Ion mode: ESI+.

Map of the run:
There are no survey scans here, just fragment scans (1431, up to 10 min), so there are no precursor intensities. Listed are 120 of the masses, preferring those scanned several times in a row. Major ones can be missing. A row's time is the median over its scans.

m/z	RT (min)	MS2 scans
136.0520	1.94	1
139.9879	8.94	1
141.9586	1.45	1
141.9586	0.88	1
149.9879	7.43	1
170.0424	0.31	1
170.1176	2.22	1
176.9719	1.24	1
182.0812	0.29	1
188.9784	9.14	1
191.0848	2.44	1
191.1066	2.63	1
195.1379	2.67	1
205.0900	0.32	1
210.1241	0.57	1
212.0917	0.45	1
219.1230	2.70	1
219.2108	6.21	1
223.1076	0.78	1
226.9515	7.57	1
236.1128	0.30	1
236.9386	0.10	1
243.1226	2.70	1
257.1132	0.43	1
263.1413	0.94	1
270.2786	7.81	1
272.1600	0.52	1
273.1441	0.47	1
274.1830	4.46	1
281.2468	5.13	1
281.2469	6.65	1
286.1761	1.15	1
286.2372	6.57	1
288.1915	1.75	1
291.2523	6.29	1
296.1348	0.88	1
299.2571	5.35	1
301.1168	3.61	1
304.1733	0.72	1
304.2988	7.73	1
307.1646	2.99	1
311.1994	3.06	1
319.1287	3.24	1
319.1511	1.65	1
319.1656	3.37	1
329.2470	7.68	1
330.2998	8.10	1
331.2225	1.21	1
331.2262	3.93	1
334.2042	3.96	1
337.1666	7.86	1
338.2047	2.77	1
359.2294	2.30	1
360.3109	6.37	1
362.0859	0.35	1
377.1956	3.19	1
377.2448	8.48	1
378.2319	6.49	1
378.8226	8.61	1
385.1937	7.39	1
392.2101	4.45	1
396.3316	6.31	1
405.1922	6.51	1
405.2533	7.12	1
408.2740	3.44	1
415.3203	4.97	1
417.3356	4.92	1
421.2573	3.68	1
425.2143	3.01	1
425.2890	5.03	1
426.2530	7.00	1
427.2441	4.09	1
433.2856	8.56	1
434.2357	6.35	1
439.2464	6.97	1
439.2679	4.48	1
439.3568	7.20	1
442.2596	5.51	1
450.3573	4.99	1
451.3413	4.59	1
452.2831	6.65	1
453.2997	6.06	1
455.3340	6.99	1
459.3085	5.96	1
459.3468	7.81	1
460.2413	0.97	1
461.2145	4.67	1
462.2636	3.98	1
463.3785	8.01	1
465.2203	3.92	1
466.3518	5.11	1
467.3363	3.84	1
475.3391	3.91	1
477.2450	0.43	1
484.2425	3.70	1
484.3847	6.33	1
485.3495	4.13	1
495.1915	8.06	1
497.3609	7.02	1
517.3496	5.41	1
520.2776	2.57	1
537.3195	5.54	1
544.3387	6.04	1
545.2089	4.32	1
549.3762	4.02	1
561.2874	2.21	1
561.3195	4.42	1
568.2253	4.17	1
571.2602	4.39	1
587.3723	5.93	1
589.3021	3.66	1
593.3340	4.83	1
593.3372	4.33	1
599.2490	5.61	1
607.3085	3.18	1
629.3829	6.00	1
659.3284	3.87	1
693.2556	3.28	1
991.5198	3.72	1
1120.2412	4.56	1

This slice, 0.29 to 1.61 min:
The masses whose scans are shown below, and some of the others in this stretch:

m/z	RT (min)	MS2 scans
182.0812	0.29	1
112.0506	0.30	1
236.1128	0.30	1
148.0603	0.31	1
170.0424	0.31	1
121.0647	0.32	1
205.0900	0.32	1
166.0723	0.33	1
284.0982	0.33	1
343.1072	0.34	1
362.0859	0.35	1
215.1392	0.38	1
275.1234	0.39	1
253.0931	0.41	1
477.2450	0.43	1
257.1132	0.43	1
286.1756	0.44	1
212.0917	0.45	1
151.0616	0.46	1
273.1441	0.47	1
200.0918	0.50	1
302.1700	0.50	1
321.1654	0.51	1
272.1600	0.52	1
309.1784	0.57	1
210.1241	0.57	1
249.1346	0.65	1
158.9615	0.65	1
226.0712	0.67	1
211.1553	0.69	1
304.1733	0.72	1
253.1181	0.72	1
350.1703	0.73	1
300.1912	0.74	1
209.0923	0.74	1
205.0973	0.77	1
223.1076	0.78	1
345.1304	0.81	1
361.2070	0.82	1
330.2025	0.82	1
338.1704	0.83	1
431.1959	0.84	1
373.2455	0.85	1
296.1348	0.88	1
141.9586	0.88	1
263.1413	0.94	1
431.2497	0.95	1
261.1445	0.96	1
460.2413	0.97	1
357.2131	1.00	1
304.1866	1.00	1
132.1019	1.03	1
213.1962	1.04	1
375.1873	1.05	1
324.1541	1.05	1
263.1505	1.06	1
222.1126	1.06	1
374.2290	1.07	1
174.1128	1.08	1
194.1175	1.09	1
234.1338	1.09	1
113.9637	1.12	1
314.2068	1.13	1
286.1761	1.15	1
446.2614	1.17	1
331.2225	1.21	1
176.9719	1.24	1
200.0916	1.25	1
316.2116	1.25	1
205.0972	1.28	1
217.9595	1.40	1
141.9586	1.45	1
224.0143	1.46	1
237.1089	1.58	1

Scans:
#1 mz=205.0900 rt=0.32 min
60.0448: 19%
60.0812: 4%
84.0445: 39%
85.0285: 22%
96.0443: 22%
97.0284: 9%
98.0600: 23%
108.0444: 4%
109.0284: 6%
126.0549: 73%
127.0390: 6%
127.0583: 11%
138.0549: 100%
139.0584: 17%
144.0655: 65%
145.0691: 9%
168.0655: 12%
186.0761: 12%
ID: [M+H-H2O]+ of C8H15NO6; best candidate, uncertain: N-acetylglucosamine, CC(=O)NC1C(O)OC(CO)C(O)C1O. Confidence 0.54. Class: Organooxygen compounds. What was isolated is the M+1 isotope of that ion.

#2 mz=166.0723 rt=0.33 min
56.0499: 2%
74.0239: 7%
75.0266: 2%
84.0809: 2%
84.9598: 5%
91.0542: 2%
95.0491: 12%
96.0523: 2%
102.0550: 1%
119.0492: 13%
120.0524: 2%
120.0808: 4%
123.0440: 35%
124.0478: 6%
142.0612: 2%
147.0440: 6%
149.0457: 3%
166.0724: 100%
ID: Tentative composition C6H8N5O+.

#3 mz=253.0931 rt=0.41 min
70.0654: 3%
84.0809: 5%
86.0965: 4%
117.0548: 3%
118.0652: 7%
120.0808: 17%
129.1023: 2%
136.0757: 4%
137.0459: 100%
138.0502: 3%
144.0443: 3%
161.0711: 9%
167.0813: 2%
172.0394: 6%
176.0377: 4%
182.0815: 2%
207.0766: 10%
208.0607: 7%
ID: Tentatively Deoxyinosine, O=c1[nH]cnc2c1ncn2C1CC(O)C(CO)O1 or a related isomer (C10H12N4O4, [M+H]+). Confidence 0.65. Class: Purine nucleosides.
Fragment ions:
- 161.0711 = C9H9N2O+ (loss of CH4N2O3)
- 137.0459 = C5H5N4O+
- 120.0808 = C8H10N+
- 118.0652 = C8H8N+
- 84.0809 = C5H10N+
Possible structures for C10H12N4O4 [M+H]+ (probability):
- 38% Deoxyinosine, O=c1[nH]cnc2c1ncn2C1CC(O)C(CO)O1
- 3% 1-[4-hydroxy-5-(hydroxymethyl)oxolan-2-yl]-7H-purin-6-one, O=c1c2[nH]cnc2ncn1C1CC(O)C(CO)O1
- 59% other

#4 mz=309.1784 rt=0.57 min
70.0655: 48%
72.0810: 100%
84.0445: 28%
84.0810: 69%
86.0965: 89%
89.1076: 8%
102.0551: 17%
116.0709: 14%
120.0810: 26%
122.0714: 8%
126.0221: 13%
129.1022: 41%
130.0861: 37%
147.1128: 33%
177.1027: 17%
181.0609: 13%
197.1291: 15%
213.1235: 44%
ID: Likely formula C16H24N2O4 ([M+H]+, ion C16H25N2O4+). Confidence 0.70.
Fragment ions:
- 213.1235 = C10H17N2O3+ (loss of C6H8O)
- 197.1291 = C10H17N2O2+
- 181.0609 = C8H9N2O3+
- 177.1027 = C10H13N2O+
- 147.1128 = C6H15N2O2+
- 130.0861 = C6H12NO2+
- 129.1022 = C6H13N2O+
- 120.0810 = C8H10N+
- 116.0709 = C5H10NO2+
- 102.0551 = C4H8NO2+
- 89.1076 = C4H13N2+
- 86.0965 = C5H12N+
- 84.0810 = C5H10N+
- 84.0445 = C4H6NO+
- 72.0810 = C4H10N+
- 70.0655 = C4H8N+

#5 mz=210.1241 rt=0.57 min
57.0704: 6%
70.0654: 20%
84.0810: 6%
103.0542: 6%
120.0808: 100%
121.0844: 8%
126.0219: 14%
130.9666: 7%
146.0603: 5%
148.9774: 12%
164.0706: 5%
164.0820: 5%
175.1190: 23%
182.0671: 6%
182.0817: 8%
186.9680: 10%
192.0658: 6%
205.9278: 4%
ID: Tentative composition C10H16N3O2+. This ion alone may not settle the call. Confidence 0.57.
Fragment ions:
- 164.0820 = C8H10N3O+ (loss of C2H6O)
- 164.0706 = C9H10NO2+ (loss of CH6N2)
- 146.0603 = C9H8NO+
- 120.0808 = C8H10N+ (loss of C2H6N2O2)
- 103.0542 = C8H7+
- 84.0810 = C5H10N+
- 70.0654 = C4H8N+
- 57.0704 = C4H9+

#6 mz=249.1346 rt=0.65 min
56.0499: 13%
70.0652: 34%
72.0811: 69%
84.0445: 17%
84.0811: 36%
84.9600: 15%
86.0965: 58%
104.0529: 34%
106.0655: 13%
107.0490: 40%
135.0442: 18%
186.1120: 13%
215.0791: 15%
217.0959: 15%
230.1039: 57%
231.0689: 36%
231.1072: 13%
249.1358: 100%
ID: Fragments with one fitting formula: 106.0655 C7H8N+, 86.0965 C5H12N+, 84.0811 C5H10N+, 84.0445 C4H6NO+, 72.0811 C4H10N+, 70.0652 C4H8N+, 56.0499 C3H6N+. No formula scored well. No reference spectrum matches.

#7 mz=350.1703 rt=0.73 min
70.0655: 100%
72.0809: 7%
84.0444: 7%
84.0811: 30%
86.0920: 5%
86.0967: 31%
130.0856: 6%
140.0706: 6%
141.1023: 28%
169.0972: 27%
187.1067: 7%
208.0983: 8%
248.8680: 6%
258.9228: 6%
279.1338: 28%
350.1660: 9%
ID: [M+H]+ of C17H23N3O5; probably Ala-Pro-Tyr, CC(N)C(=O)N1CCCC1C(=O)NC(Cc1ccc(O)cc1)C(=O)O or a near isomer. Confidence 0.71.
Fragment ions:
- 279.1338 = C14H19N2O4+ (loss of C3H5NO)
- 169.0972 = C8H13N2O2+
- 141.1023 = C7H13N2O+
- 140.0706 = C7H10NO2+
- 130.0856 = C6H12NO2+
- 86.0967 = C5H12N+
- 84.0811 = C5H10N+
- 84.0444 = C4H6NO+
- 72.0809 = C4H10N+
- 70.0655 = C4H8N+

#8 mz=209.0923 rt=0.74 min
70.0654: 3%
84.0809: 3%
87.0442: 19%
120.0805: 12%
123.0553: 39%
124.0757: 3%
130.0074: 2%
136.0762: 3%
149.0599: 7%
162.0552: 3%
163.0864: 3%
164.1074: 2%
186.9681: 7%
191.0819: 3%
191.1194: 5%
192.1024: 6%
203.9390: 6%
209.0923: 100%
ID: Likely formula C10H12N2O3 ([M+H]+, ion C10H13N2O3+). Confidence 0.89.
Fragment ions:
- 209.0923 = C10H13N2O3+ (precursor)
- 191.0819 = C10H11N2O2+ (loss of H2O)
- 163.0864 = C9H11N2O+ (loss of CH2O2)
- 162.0552 = C9H8NO2+ (loss of CH5NO)
- 149.0599 = C9H9O2+ (loss of CH4N2O)
- 136.0762 = C8H10NO+ (loss of C2H3NO2)
- 124.0757 = C7H10NO+ (loss of C3H3NO2)
- 123.0553 = C6H7N2O+ (loss of C4H6O2)
- 120.0805 = C8H10N+ (loss of C2H3NO3)
- 87.0442 = C4H7O2+
- 84.0809 = C5H10N+
- 70.0654 = C4H8N+
Possible structures for C10H12N2O3 [M+H]+ (probability):
- 8% Allobarbital, C=CCC1(CC=C)C(=O)NC(=O)NC1=O
- 3% 1-(1,5-dimethylpyrazol-3-yl)pentane-1,3,4-trione, CC(=O)C(=O)CC(=O)c1cc(C)n(C)n1
- 89% other

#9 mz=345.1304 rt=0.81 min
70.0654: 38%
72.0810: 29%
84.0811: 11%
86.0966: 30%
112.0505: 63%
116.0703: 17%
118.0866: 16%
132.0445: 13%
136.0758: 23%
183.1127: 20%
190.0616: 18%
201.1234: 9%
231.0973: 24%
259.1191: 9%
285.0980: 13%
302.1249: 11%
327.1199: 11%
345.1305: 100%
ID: Neutral losses: H2O to 327.1199, HNCO to 302.1249. Ranked ion formulas (unconfirmed): C15H17N6O4+ 0.51. Top candidate: [M+H]+ of C15H16N6O4. If C15H17N6O4+: assigned ions: 327.1199 C15H15N6O3+, 302.1249 C14H16N5O3+, 285.0980 C14H13N4O3+, 259.1191 C13H15N4O2+, 190.0616 C9H8N3O2+, 136.0758 C8H10NO+, 132.0445 C8H6NO+, 118.0866 C5H12NO2+, 116.0703 C5H10NO2+, 112.0505 C4H6N3O+, 86.0966 C5H12N+, 84.0811 C5H10N+, 72.0810 C4H10N+, 70.0654 C4H8N+. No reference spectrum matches.

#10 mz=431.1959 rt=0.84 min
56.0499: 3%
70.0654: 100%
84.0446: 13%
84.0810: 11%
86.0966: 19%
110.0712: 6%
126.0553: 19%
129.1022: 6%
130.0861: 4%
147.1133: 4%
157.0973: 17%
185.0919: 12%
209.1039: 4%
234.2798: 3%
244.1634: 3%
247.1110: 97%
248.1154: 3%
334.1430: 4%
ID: Ranked ion formulas (unconfirmed): C26H27N2O4+ 0.60; C18H31N4O6S+ 0.16. Top candidate: [M+H]+ of C26H26N2O4. If C26H27N2O4+: assigned product ions: 334.1430 C21H20NO3+, 247.1110 C18H15O+, 185.0919 C8H13N2O3+, 157.0973 C7H13N2O2+, 129.1022 C6H13N2O+, 126.0553 C6H8NO2+, 86.0966 C5H12N+, 84.0810 C5H10N+, 84.0446 C4H6NO+, 70.0654 C4H8N+. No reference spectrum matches.

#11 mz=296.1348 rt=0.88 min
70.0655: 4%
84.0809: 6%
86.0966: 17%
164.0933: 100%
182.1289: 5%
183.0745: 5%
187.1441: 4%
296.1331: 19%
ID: Likely formula C12H17N5O4 ([M+H]+, ion C12H18N5O4+). A better scan would help confirm this. Confidence 0.87.
Fragment ions:
- 296.1331 = C12H18N5O4+ (precursor)
- 182.1289 = C9H16N3O+
- 164.0933 = C7H10N5+
- 86.0966 = C5H12N+
- 84.0809 = C5H10N+
Possible structures for C12H17N5O4 [M+H]+ (probability):
- 31% N6,N6-Dimethyladenosine, CN(C)c1ncnc2c1ncn2C1OC(CO)C(O)C1O
- 9% n6-ethyladenosine, CCNc1ncnc2c1ncn2C1OC(CO)C(O)C1O
- 60% other

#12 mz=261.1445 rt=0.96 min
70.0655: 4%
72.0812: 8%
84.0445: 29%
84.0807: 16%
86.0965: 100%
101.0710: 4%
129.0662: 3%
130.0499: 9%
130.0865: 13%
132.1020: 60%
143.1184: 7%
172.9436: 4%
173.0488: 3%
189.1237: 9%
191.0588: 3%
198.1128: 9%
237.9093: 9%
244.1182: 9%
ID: Tentative: gamma-Glutamylleucine (C11H20N2O5, [M+H]+), CC(C)CC(N=C(O)CCC(N)C(=O)O)C(=O)O, or a close isomer. (Carboxylic acids and derivatives).
Fragment ions:
- 244.1182 = C11H18NO5+ (loss of NH3)
- 198.1128 = C10H16NO3+ (loss of CH5NO2)
- 132.1020 = C6H14NO2+
- 130.0499 = C5H8NO3+
- 86.0965 = C5H12N+
- 84.0445 = C4H6NO+

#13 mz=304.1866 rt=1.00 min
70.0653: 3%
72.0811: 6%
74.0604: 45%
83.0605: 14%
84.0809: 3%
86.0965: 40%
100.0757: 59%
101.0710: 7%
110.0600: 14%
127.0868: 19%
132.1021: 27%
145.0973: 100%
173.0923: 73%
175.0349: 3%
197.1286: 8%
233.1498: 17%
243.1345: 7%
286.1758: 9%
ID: Likely formula C13H25N3O5 ([M+H]+, ion C13H26N3O5+). Confidence 1.00. Class: Polypeptides.
Fragment ions:
- 286.1758 = C13H24N3O4+ (loss of H2O)
- 243.1345 = C11H19N2O4+ (loss of C2H7NO)
- 233.1498 = C10H21N2O4+ (loss of C3H5NO)
- 197.1286 = C10H17N2O2+
- 173.0923 = C7H13N2O3+
- 145.0973 = C6H13N2O2+
- 132.1021 = C6H14NO2+
- 127.0868 = C6H11N2O+
- 110.0600 = C6H8NO+
- 101.0710 = C4H9N2O+
- 100.0757 = C5H10NO+
- 86.0965 = C5H12N+
- 83.0605 = C4H7N2+
- 74.0604 = C3H8NO+
- 72.0811 = C4H10N+
Possible structures for C13H25N3O5 [M+H]+ (probability):
- 11% Ala-Thr-Leu, CC(C)CC(NC(=O)C(NC(=O)C(C)N)C(C)O)C(=O)O
- 6% Thr-Ala-Leu, CC(C)CC(NC(=O)C(C)NC(=O)C(N)C(C)O)C(=O)O
- 4% Ala-Thr-Ile, CCC(C)C(NC(=O)C(NC(=O)C(C)N)C(C)O)C(=O)O
- 79% other

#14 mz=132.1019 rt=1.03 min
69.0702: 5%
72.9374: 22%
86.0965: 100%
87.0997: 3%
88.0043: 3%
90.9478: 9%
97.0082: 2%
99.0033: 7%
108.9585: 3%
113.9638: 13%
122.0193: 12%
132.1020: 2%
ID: Likely formula C6H13NO2 ([M+H]+, ion C6H14NO2+). Confidence 0.99. Class: Carboxylic acids and derivatives.
Fragment ions:
- 132.1020 = C6H14NO2+ (precursor)
- 86.0965 = C5H12N+ (loss of CH2O2)
- 69.0702 = C5H9+ (loss of CH5NO2)
Possible structures for C6H13NO2 [M+H]+ (probability):
- 29% Leucine, CC(C)CC(N)C(=O)O
- 12% Isoleucine, CCC(C)C(N)C(=O)O
- 5% Norleucine, CCCCC(N)C(=O)O
- 54% other

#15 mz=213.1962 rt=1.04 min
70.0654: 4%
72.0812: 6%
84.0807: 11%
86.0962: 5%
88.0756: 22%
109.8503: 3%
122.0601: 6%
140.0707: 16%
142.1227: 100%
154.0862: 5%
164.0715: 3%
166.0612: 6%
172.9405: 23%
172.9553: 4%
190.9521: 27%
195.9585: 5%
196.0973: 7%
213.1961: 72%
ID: Likely formula C12H24N2O ([M+H]+, ion C12H25N2O+). Confidence 0.71.
Fragment ions:
- 213.1961 = C12H25N2O+ (precursor)
- 142.1227 = C8H16NO+ (loss of C4H9N)
- 88.0756 = C4H10NO+
- 86.0962 = C5H12N+
- 84.0807 = C5H10N+
- 72.0812 = C4H10N+
- 70.0654 = C4H8N+

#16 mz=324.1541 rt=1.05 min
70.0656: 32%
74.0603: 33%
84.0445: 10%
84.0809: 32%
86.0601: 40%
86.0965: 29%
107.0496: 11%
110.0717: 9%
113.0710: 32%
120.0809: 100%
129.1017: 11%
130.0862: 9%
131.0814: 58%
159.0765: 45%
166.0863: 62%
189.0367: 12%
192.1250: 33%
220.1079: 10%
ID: Tentatively Gly-Thr-Phe, CC(O)C(NC(=O)CN)C(=O)NC(Cc1ccccc1)C(=O)O or a related isomer (C15H21N3O5, [M+H]+). Confidence 0.60.
Fragment ions:
- 220.1079 = C11H14N3O2+
- 192.1250 = C11H16N2O+•
- 166.0863 = C9H12NO2+
- 159.0765 = C6H11N2O3+
- 131.0814 = C5H11N2O2+
- 130.0862 = C6H12NO2+
- 129.1017 = C6H13N2O+
- 120.0809 = C8H10N+
- 113.0710 = C5H9N2O+
- 110.0717 = C5H8N3+
- 107.0496 = C7H7O+
- 86.0965 = C5H12N+
- 86.0601 = C4H8NO+
- 84.0809 = C5H10N+
- 84.0445 = C4H6NO+
- 74.0603 = C3H8NO+
- 70.0656 = C4H8N+

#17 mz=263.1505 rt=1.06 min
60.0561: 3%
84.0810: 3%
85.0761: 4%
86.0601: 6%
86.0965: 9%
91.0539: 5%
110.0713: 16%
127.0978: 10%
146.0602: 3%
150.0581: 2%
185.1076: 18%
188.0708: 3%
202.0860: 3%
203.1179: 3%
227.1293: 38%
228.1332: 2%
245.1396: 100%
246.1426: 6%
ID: Neutral losses: H2O to 245.1396, 2 H2O to 227.1293. Ranked ion formulas (unconfirmed): C13H19N4O2+ 0.88. Top candidate: [M+H]+ of C13H18N4O2. If C13H19N4O2+: fragments: 245.1396 C13H17N4O+, 227.1293 C13H15N4+, 185.1076 C12H13N2+, 127.0978 C5H11N4+, 110.0713 C5H8N3+, 91.0539 C7H7+, 86.0965 C5H12N+, 86.0601 C4H8NO+, 85.0761 C4H9N2+. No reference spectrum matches.

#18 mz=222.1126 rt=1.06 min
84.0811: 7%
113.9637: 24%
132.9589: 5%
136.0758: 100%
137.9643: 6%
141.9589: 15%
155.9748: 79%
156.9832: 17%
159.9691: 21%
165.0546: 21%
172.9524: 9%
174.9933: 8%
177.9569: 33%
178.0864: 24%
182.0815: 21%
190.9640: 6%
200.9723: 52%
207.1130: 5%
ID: Likely formula C12H15NO3 ([M+H]+, ion C12H16NO3+). Much of the strong signal is not assigned to this ion.

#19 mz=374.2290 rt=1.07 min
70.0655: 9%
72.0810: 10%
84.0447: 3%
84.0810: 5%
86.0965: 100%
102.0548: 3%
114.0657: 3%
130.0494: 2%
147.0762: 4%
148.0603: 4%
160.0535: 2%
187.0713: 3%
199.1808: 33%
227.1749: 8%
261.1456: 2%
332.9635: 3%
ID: Tentatively Ile-Ile-Glu, CCC(C)C(N)C(=O)NC(C(=O)NC(CCC(=O)O)C(=O)O)C(C)CC or a related isomer (C17H31N3O6, [M+H]+). Confidence 0.51.
Fragment ions:
- 227.1749 = C12H23N2O2+
- 199.1808 = C11H23N2O+
- 148.0603 = C5H10NO4+
- 86.0965 = C5H12N+
- 84.0810 = C5H10N+
- 72.0810 = C4H10N+
- 70.0655 = C4H8N+
Possible structures for C17H31N3O6 [M+H]+ (probability):
- 16% Ile-Ile-Glu, CCC(C)C(N)C(=O)NC(C(=O)NC(CCC(=O)O)C(=O)O)C(C)CC
- 10% Leu-Leu-Glu, CC(C)CC(N)C(=O)NC(CC(C)C)C(=O)NC(CCC(=O)O)C(=O)O
- 7% Ile-Leu-Glu, CCC(C)C(N)C(=O)NC(CC(C)C)C(=O)NC(CCC(=O)O)C(=O)O
- 5% Leu-Ile-Glu, CCC(C)C(NC(=O)C(N)CC(C)C)C(=O)NC(CCC(=O)O)C(=O)O
- 62% other

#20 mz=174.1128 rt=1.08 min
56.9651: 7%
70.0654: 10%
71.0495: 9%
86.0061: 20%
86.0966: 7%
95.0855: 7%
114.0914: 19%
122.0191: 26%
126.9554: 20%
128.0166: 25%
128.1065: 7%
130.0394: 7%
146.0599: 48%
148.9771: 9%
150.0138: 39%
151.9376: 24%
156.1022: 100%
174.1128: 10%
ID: Likely formula C8H15NO3 ([M+H]+, ion C8H16NO3+). Much of the strong signal is not assigned to this ion.

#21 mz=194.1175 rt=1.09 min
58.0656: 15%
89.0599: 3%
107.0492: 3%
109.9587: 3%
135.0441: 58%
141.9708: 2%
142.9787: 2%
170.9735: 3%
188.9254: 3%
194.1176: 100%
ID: [M]+ of C11H16NO2; best candidate, uncertain: (4-carboxyphenyl)methyl-trimethylazanium, C[N+](C)(C)Cc1ccc(C(=O)O)cc1. Confidence 0.56.
Fragment ions:
- 194.1176 = C11H16NO2+ (precursor)
- 135.0441 = C8H7O2+ (loss of C3H9N)
- 107.0492 = C7H7O+ (loss of C4H9NO)
- 58.0656 = C3H8N+
Possible structures for C11H16NO2 [M]+ (probability):
- 56% (4-carboxyphenyl)methyl-trimethylazanium, C[N+](C)(C)Cc1ccc(C(=O)O)cc1
- 6% (3-carboxyphenyl)methyl-trimethylazanium, C[N+](C)(C)Cc1cccc(C(=O)O)c1
- 38% other

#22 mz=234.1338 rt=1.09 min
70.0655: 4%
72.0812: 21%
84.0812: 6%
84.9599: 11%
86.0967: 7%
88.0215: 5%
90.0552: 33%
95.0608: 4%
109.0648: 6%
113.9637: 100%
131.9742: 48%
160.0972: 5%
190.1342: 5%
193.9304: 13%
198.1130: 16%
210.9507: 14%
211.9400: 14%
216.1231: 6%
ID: Composition C10H20NO5+; not identified further. A better scan would help confirm this. Much of the strong signal is not assigned to this ion.

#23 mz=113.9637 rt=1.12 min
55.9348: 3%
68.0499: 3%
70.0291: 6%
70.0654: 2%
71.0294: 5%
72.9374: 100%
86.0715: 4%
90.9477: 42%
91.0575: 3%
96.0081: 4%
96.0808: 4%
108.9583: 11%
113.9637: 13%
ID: Likely iron adduct ion: FeC2H4NO+. Confidence 0.97.

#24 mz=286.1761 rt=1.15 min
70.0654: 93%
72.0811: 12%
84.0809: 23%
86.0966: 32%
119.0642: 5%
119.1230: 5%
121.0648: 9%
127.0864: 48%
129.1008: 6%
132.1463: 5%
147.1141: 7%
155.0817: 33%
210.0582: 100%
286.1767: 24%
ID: Likely formula C13H23N3O4 ([M+H]+, ion C13H24N3O4+). Confidence 0.94.
Fragment ions:
- 286.1767 = C13H24N3O4+ (precursor)
- 155.0817 = C7H11N2O2+
- 127.0864 = C6H11N2O+
- 121.0648 = C8H9O+
- 86.0966 = C5H12N+
- 84.0809 = C5H10N+
- 72.0811 = C4H10N+
- 70.0654 = C4H8N+
Possible structures for C13H23N3O4 [M+H]+ (probability):
- 15% Gly-Pro-Ile, CCC(C)C(NC(=O)C1CCCN1C(=O)CN)C(=O)O
- 10% Gly-Pro-Leu, CC(C)CC(NC(=O)C1CCCN1C(=O)CN)C(=O)O
- 75% other

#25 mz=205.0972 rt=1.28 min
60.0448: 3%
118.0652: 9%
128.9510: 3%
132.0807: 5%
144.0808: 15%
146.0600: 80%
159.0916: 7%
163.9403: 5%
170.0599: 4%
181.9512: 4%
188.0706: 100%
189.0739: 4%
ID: C11H12N2O2, seen as [M+H]+. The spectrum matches Tryptophan, NC(Cc1c[nH]c2ccccc12)C(=O)O (MSI level 2). The isomer O=C(O)CNCc1c[nH]c2ccccc12 fits about as well. (Organoheterocyclic compounds / Indoles and derivatives).
Fragment ions:
- 188.0706 = C11H10NO2+ (loss of NH3)
- 170.0599 = C11H8NO+ (loss of H2O + NH3)
- 159.0916 = C10H11N2+ (loss of CH2O2)
- 146.0600 = C9H8NO+ (loss of C2H5NO)
- 144.0808 = C10H10N+ (loss of CH3NO2)
- 132.0807 = C9H10N+ (loss of C2H3NO2)
- 118.0652 = C8H8N+ (loss of C3H5NO2)

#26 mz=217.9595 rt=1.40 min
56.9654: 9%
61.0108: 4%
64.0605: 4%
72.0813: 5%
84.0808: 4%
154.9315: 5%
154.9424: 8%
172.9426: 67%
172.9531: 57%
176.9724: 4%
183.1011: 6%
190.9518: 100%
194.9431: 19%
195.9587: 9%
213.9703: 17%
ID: Likely inorganic or metal-containing ion. Confidence 0.80.

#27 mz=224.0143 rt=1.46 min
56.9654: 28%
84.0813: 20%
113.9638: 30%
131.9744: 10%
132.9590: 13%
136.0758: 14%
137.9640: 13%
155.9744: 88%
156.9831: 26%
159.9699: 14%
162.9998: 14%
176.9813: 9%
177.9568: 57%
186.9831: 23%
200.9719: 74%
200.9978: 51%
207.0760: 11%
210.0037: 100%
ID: Likely inorganic or metal-containing ion. Confidence 0.65.

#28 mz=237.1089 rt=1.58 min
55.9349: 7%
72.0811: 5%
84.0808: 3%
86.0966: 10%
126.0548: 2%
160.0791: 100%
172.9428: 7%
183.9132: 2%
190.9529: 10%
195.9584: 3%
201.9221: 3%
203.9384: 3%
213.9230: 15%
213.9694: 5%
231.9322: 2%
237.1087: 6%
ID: Fragments with one fitting formula: 72.0811 C4H10N+. Ranked ion formulas (unconfirmed): C9H21N2OS2+ 0.11. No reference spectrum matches.

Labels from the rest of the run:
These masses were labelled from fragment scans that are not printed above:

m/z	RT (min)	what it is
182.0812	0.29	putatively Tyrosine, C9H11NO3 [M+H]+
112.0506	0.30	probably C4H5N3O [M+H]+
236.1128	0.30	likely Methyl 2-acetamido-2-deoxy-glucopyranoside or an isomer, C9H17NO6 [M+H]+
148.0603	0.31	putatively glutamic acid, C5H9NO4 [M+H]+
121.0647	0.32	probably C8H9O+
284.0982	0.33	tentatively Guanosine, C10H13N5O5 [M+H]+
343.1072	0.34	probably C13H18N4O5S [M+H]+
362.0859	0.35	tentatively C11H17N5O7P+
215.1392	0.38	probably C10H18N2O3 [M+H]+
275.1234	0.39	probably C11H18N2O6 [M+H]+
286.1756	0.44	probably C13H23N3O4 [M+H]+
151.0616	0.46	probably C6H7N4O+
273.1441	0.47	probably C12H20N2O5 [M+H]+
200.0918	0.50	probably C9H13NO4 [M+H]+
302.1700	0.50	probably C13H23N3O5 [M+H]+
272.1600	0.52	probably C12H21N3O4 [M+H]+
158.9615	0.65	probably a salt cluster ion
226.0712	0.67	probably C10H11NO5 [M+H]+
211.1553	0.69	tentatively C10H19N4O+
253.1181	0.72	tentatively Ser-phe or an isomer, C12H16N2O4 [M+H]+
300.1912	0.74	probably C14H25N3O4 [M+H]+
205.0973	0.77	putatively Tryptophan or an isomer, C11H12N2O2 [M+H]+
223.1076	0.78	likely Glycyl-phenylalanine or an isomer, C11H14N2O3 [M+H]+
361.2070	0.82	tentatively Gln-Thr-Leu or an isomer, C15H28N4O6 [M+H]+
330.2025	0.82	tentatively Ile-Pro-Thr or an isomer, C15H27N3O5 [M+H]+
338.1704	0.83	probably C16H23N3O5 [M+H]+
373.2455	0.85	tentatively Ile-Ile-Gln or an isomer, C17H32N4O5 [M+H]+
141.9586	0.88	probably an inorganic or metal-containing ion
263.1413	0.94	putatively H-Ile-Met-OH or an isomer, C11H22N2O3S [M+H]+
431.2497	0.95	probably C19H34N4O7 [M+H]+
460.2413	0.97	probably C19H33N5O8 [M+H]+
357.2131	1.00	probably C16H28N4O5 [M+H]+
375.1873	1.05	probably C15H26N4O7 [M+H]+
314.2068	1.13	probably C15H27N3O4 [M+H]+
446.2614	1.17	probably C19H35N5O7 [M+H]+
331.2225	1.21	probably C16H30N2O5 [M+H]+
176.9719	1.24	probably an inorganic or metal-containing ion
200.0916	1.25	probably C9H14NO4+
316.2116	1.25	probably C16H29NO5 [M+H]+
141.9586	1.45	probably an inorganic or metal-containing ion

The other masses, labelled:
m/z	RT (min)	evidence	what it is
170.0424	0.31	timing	probably [M+Na]+ of the molecule that gives 148.0603 (putatively glutamic acid)
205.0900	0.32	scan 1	perhaps an isotope peak of C8H14NO5+
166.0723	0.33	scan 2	tentatively C6H8N5O+
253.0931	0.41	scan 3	tentatively Deoxyinosine or an isomer, C10H12N4O4 [M+H]+
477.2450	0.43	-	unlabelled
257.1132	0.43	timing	probably [M+H-H2O]+ of the molecule that gives 275.1234 (C11H18N2O6)
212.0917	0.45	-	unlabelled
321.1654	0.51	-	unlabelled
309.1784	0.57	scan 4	probably C16H24N2O4 [M+H]+
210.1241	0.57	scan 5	tentatively C10H16N3O2+
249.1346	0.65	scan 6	unlabelled
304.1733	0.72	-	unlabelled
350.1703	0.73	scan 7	likely Ala-Pro-Tyr or an isomer, C17H23N3O5 [M+H]+
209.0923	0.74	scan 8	probably C10H12N2O3 [M+H]+
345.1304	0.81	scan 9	unlabelled
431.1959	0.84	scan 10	unlabelled
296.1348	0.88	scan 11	probably C12H17N5O4 [M+H]+
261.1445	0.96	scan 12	tentatively gamma-Glutamylleucine or an isomer, C11H20N2O5 [M+H]+
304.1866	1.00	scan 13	probably C13H25N3O5 [M+H]+
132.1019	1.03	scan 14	probably C6H13NO2 [M+H]+
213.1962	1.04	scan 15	probably C12H24N2O [M+H]+
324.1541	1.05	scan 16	tentatively Gly-Thr-Phe or an isomer, C15H21N3O5 [M+H]+
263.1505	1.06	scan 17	unlabelled
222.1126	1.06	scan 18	probably C12H15NO3 [M+H]+ (the spectrum may be mixed)
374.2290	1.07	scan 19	tentatively Ile-Ile-Glu or an isomer, C17H31N3O6 [M+H]+
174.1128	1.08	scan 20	probably C8H15NO3 [M+H]+ (the spectrum may be mixed)
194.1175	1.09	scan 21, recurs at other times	tentatively (4-carboxyphenyl)methyl-trimethylazanium, C11H16NO2 [M]+, usually a lab contaminant (perhaps background, or a peak's tail)
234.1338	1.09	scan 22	probably C10H20NO5+ (the spectrum may be mixed)
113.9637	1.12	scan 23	probably an iron adduct ion
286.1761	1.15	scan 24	probably C13H23N3O4 [M+H]+
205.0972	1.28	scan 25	putatively Tryptophan or an isomer, C11H12N2O2 [M+H]+
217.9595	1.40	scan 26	probably an inorganic or metal-containing ion
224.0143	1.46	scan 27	probably an inorganic or metal-containing ion
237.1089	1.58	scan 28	unlabelled

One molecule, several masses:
- At 0.31 min, 2 masses probably come from one molecule, putatively glutamic acid (C5H9NO4): 148.0603 [M+H]+ and 170.0424 [M+Na]+.
- At 0.39 min, 2 masses probably come from one molecule, C11H18N2O6: 275.1234 [M+H]+ and 257.1132 [M+H-H2O]+.